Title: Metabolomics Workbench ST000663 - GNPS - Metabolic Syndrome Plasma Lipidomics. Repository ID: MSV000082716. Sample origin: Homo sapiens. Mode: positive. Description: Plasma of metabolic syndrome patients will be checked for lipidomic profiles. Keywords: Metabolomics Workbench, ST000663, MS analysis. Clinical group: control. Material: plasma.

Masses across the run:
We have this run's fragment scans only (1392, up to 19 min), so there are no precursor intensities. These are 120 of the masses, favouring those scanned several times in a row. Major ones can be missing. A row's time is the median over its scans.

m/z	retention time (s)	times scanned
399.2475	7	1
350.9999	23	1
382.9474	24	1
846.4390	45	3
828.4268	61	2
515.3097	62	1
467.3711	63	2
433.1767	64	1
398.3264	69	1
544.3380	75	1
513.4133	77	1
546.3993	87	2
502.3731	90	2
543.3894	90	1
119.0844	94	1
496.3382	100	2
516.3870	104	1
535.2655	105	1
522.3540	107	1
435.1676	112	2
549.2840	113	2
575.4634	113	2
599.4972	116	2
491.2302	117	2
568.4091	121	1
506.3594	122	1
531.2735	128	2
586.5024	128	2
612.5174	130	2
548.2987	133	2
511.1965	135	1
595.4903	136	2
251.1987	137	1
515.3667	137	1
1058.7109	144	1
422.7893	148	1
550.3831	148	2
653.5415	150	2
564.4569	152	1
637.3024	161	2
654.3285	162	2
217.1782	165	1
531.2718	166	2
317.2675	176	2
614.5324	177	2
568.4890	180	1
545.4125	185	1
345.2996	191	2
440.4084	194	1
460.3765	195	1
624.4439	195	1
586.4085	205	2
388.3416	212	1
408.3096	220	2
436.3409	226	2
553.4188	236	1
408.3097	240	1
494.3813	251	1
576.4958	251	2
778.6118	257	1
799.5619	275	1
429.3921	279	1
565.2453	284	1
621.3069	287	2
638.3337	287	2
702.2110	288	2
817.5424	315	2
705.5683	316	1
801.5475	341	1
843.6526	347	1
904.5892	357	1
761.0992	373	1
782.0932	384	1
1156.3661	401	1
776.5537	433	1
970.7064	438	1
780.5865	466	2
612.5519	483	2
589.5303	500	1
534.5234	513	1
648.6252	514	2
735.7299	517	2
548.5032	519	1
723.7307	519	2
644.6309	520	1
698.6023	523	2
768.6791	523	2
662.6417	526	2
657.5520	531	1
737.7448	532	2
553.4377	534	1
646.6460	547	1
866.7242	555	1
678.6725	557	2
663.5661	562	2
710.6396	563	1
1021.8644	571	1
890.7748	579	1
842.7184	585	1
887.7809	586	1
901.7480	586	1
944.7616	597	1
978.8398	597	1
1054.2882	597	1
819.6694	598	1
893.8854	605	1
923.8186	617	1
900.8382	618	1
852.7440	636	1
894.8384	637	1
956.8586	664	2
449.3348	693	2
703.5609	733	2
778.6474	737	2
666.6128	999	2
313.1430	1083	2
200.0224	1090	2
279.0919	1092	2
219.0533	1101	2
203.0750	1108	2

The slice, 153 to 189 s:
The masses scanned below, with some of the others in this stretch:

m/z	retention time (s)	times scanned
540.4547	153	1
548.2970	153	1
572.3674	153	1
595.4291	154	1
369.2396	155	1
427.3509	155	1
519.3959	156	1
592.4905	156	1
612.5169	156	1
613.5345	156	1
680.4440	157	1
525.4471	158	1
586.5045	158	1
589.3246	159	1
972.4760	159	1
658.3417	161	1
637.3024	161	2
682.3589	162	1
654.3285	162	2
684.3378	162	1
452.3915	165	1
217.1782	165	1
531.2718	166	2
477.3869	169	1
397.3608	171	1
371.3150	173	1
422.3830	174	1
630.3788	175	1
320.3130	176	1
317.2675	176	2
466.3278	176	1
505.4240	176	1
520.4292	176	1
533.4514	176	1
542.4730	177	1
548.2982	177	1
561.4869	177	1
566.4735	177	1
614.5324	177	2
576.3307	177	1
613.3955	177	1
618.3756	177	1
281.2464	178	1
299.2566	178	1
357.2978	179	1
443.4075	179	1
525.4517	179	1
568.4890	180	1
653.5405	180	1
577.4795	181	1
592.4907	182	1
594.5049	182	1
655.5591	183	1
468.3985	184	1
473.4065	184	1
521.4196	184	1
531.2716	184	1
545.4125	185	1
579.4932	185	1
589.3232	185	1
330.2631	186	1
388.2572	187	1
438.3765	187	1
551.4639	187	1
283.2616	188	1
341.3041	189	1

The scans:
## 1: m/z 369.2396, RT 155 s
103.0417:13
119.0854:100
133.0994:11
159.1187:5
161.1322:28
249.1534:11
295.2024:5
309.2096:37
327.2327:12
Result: Mass differences fit C2H2O to 327.2327. Low-mass fragments fit 161.1322 C12H17+, 119.0854 C9H11+. No formula scored well. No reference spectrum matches.

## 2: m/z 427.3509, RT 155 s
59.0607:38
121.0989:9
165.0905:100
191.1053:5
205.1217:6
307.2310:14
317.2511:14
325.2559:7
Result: Candidate ion formulas, none certain: C24H47N2O4+, score 0.53. If right, neutral C24H46N2O4, [M+H]+. If C24H47N2O4+: peaks explained: 205.1217 C13H17O2+, 165.0905 C10H13O2+, 59.0607 C2H7N2+. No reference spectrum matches.

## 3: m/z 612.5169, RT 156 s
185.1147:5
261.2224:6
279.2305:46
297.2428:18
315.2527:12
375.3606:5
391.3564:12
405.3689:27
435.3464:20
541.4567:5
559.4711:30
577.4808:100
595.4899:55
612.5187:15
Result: Likely formula C36H66O6 ([M+NH4]+, ion C36H70NO6+).
Annotated peaks:
261.2224 C18H29O+
279.2305 C18H31O2+
297.2428 C18H33O3+
315.2527 C18H35O4+
375.3606 C26H47O+
391.3564 C26H47O2+
559.4711 C36H63O4+ (2 H2O + NH3 lost)
577.4808 C36H65O5+ (H2O + NH3 lost)
595.4899 C36H67O6+ (NH3 lost)
612.5187 precursor

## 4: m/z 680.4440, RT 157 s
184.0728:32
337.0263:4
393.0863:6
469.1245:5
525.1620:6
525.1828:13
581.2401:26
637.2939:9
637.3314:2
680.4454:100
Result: Ion formula probably C34H67NO10P+. This scan alone may not settle the call.

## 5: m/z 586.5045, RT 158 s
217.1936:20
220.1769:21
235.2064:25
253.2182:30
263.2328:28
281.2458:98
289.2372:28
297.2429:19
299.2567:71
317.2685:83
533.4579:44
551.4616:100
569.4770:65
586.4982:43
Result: Likely formula C34H64O6 ([M+NH4]+, ion C34H68NO6+).
Annotated peaks:
235.2064 C16H27O+
281.2458 C18H33O2+
289.2372 C16H33O4+
297.2429 C18H33O3+
299.2567 C18H35O3+
317.2685 C18H37O4+
533.4579 C34H61O4+ (2 H2O + NH3 lost)
569.4770 C34H65O6+ (NH3 lost)
586.4982 precursor

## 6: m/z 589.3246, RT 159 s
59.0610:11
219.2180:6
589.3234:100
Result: Ion formula probably C35H45N2O6+. This ion alone may not settle the call.
Annotated peaks:
59.0610 C2H7N2+
589.3234 precursor

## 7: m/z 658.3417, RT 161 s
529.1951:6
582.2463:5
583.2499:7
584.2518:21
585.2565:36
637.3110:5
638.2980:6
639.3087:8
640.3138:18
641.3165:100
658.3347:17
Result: Mass differences fit NH3 to 641.3165. Candidate ion formulas, none certain: C39H46F2N3O4+, score 0.09. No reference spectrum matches.

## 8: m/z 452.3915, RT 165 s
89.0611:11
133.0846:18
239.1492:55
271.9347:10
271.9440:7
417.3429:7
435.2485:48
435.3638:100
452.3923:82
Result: The ion is C24H54NO6+. This scan alone may not settle the call.

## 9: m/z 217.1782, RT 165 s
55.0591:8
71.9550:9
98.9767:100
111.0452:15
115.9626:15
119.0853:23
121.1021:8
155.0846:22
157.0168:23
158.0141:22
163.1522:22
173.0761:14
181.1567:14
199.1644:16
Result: No formula scored well. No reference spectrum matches.

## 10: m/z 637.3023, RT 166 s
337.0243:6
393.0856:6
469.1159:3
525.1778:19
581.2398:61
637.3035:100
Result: Ion formula probably C33H51O8P2+. This ion alone may not settle the call.
Annotated peaks:
393.0856 C15H23O8P2+
469.1159 C21H27O8P2+ (C12H24 lost)
525.1778 C25H35O8P2+ (C8H16 lost)
581.2398 C29H43O8P2+ (C4H8 lost)
637.3035 precursor

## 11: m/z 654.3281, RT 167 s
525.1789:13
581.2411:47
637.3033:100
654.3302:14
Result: [M+NH4]+ of C33H50O8P2; best candidate, uncertain: CC(C)(C)c1ccc(OP2(=O)OCC3(CO2)COP(=O)(Oc2ccc(C(C)(C)C)cc2C(C)(C)C)OC3)c(C(C)(C)C)c1.
Possible structures for C33H50O8P2 [M+NH4]+ (probability):
CC(C)(C)c1ccc(OP2(=O)OCC3(CO2)COP(=O)(Oc2ccc(C(C)(C)C)cc2C(C)(C)C)OC3)c(C(C)(C)C)c1 0.63
other 0.37
Annotated peaks:
525.1789 C25H35O8P2+ (C8H19N lost)
581.2411 C29H43O8P2+ (C4H11N lost)
637.3033 C33H51O8P2+ (NH3 lost)
654.3302 precursor

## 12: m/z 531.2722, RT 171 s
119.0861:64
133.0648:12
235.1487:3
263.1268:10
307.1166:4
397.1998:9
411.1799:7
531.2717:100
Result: Ion formula probably C33H39O6+. This ion alone may not settle the call.
Annotated peaks:
119.0861 C9H11+
133.0648 C9H9O+
235.1487 C18H19+
263.1268 C15H19O4+
307.1166 C16H19O6+
397.1998 C24H29O5+ (C9H10O lost)
411.1799 C24H27O6+ (C9H12 lost)
531.2717 precursor

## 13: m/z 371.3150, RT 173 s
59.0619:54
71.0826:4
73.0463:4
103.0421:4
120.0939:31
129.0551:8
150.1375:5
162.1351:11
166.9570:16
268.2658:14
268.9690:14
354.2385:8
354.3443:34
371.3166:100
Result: Likely siloxane background ion. This scan alone may not settle the call.

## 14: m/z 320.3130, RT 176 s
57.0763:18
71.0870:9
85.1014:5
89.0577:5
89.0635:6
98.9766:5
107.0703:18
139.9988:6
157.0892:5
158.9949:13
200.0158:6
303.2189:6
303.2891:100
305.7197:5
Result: Mass differences fit NH3 to 303.2891. Low-mass fragments fit 107.0703 C4H11O3+, 85.1014 C6H13+. No formula scored well. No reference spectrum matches.

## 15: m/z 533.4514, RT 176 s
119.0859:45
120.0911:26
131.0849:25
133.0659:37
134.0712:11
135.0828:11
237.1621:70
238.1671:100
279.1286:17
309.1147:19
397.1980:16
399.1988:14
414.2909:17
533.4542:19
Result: Low-mass fragments fit 131.0849 C10H11+, 119.0859 C9H11+. No formula scored well. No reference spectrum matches.

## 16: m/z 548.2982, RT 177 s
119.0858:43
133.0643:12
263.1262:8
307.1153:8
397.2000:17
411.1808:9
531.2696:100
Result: Likely formula C33H38O6 ([M+NH4]+, ion C33H42NO6+).

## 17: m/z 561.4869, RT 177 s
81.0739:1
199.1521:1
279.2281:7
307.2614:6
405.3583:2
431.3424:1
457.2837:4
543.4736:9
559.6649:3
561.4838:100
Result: Ion formula probably C36H65O4+. This scan alone may not settle the call.

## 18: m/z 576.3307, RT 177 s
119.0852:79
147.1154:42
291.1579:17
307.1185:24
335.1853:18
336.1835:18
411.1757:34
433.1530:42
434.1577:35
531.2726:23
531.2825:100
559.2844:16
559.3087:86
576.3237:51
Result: Mass differences fit NH3 to 559.3087. Low-mass fragments fit 119.0852 C9H11+. No formula scored well. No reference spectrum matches.

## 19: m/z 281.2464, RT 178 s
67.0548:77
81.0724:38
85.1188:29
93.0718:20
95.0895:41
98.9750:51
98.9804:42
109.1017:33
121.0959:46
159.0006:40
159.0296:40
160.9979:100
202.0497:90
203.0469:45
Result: Low-mass fragments fit 109.1017 C8H13+, 67.0548 C5H7+. No formula scored well. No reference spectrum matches.

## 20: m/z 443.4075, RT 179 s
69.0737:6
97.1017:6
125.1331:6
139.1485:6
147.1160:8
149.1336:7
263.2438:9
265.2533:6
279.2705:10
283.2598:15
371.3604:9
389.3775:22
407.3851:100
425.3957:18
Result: Ion formula probably C27H55O4+. This scan alone may not settle the call.

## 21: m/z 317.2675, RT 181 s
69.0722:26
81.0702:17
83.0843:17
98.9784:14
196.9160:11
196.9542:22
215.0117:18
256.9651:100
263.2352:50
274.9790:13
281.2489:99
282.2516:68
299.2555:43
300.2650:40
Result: Mass differences fit 2 H2O to 281.2489. Low-mass fragments fit 81.0702 C6H9+. No formula scored well. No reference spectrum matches.

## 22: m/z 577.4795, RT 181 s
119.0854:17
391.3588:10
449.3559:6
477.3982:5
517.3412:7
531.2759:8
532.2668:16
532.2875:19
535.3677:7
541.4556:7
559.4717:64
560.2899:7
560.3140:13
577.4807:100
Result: Ion formula probably C36H65O5+.
Annotated peaks:
119.0854 C9H11+
391.3588 C26H47O2+ (C10H18O3 lost)
559.4717 C36H63O4+ (H2O lost)
577.4807 precursor

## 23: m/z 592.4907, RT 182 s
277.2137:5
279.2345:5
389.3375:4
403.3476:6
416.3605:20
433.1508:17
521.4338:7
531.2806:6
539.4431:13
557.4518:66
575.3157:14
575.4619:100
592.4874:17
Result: Ion formula probably C36H66NO5+. This scan alone may not settle the call.

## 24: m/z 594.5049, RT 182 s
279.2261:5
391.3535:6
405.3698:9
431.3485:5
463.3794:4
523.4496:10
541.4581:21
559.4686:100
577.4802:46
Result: Likely formula C36H64O5 ([M+NH4]+, ion C36H68NO5+).
Annotated peaks:
463.3794 C29H51O4+ (C7H17NO lost)
523.4496 C36H59O2+
541.4581 C36H61O3+ (2 H2O + NH3 lost)
559.4686 C36H63O4+ (H2O + NH3 lost)
577.4802 C36H65O5+ (NH3 lost)

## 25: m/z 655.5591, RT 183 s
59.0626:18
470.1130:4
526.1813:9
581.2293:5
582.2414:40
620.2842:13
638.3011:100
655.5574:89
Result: The ion is C38H75N2O6+. This ion alone may not settle the call. Much of the strong signal is not assigned to this ion.

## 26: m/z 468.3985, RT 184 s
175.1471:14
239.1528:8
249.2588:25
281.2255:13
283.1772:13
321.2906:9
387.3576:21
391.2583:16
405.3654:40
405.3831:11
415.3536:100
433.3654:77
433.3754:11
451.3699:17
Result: Ion formula probably C28H54NO4+. This scan alone may not settle the call.

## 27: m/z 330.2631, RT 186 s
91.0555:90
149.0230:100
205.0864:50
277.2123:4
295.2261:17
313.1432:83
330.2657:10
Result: Ion formula probably C18H36NO4+. The call may need more than this one scan.

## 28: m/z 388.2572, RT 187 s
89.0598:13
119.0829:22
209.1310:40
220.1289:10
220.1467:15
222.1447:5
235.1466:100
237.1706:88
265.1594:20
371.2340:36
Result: Mass differences fit NH3 to 371.2340. Low-mass fragments fit 89.0598 C4H9O2+. No formula scored well. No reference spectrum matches.

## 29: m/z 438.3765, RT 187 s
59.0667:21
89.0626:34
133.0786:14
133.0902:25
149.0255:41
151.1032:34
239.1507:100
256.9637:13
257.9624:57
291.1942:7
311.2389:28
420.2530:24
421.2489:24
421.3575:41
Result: The ion is C23H52NO6+. This scan alone may not settle the call.

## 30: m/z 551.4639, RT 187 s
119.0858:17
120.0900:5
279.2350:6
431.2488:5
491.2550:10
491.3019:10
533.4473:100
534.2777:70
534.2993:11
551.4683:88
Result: Ion formula probably C34H63O5+. This scan alone may not settle the call.

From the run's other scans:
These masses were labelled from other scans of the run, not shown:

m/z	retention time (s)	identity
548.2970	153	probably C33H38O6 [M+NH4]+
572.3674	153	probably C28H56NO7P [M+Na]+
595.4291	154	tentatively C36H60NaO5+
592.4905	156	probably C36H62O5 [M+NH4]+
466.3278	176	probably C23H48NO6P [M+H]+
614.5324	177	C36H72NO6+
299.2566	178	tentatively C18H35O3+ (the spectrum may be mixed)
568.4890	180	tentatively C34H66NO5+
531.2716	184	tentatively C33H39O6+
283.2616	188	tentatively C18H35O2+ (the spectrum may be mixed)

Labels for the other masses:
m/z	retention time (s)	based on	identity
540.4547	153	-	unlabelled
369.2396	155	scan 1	unlabelled
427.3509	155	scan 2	unlabelled
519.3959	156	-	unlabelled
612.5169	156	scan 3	probably C36H66O6 [M+NH4]+
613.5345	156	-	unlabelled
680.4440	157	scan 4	tentatively C34H67NO10P+
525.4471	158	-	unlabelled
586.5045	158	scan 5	probably C34H64O6 [M+NH4]+
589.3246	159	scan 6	tentatively C35H45N2O6+
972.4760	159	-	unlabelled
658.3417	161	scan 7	unlabelled
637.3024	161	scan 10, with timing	probably [M+H]+ of the molecule that gives 654.3285 (C33H50O8P2), usually a lab contaminant
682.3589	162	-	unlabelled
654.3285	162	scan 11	tentatively CC(C)(C)c1ccc(OP2(=O)OCC3(CO2)COP(=O)(Oc2ccc(C(C)(C)C)cc2C(C)(C)C)OC3)c(C(C)(C)C)c1, C33H50O8P2 [M+NH4]+, usually a lab contaminant
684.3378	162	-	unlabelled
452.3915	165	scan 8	probably C24H54NO6+
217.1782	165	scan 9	unlabelled
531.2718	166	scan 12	tentatively C33H39O6+
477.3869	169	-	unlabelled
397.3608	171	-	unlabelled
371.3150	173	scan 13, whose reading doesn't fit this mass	unlabelled
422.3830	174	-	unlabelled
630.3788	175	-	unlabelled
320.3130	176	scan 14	unlabelled
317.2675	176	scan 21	unlabelled
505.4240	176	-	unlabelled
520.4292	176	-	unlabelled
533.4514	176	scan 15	unlabelled
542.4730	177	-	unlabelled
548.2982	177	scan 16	probably C33H38O6 [M+NH4]+
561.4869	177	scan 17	tentatively C36H65O4+
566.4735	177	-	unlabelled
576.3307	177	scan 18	unlabelled
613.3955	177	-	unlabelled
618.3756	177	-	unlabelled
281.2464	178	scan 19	unlabelled
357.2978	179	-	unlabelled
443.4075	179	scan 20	tentatively C27H55O4+
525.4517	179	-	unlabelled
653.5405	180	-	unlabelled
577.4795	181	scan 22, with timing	probably [M+H]+ of the molecule that gives 594.5049 (C36H64O5)
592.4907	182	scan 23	tentatively C36H66NO5+
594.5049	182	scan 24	probably C36H64O5 [M+NH4]+
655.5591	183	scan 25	probably C38H75N2O6+ (the spectrum may be mixed)
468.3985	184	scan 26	tentatively C28H54NO4+
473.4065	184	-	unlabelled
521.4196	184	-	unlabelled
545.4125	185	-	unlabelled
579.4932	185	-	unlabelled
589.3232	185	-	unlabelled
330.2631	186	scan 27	tentatively C18H36NO4+
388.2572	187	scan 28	unlabelled
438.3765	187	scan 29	probably C23H52NO6+
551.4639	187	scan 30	tentatively C34H63O5+
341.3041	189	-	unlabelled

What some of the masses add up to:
- At 162 s, 2 masses probably come from one molecule, tentatively CC(C)(C)c1ccc(OP2(=O)OCC3(CO2)COP(=O)(Oc2ccc(C(C)(C)C)cc2C(C)(C)C)OC3)c(C(C)(C)C)c1 (C33H50O8P2), usually a lab contaminant: 654.3285 [M+NH4]+ and 637.3024 [M+H]+.
- At 182 s, 2 masses probably come from one molecule, C36H64O5: 594.5049 [M+NH4]+ and 577.4795 [M+H]+.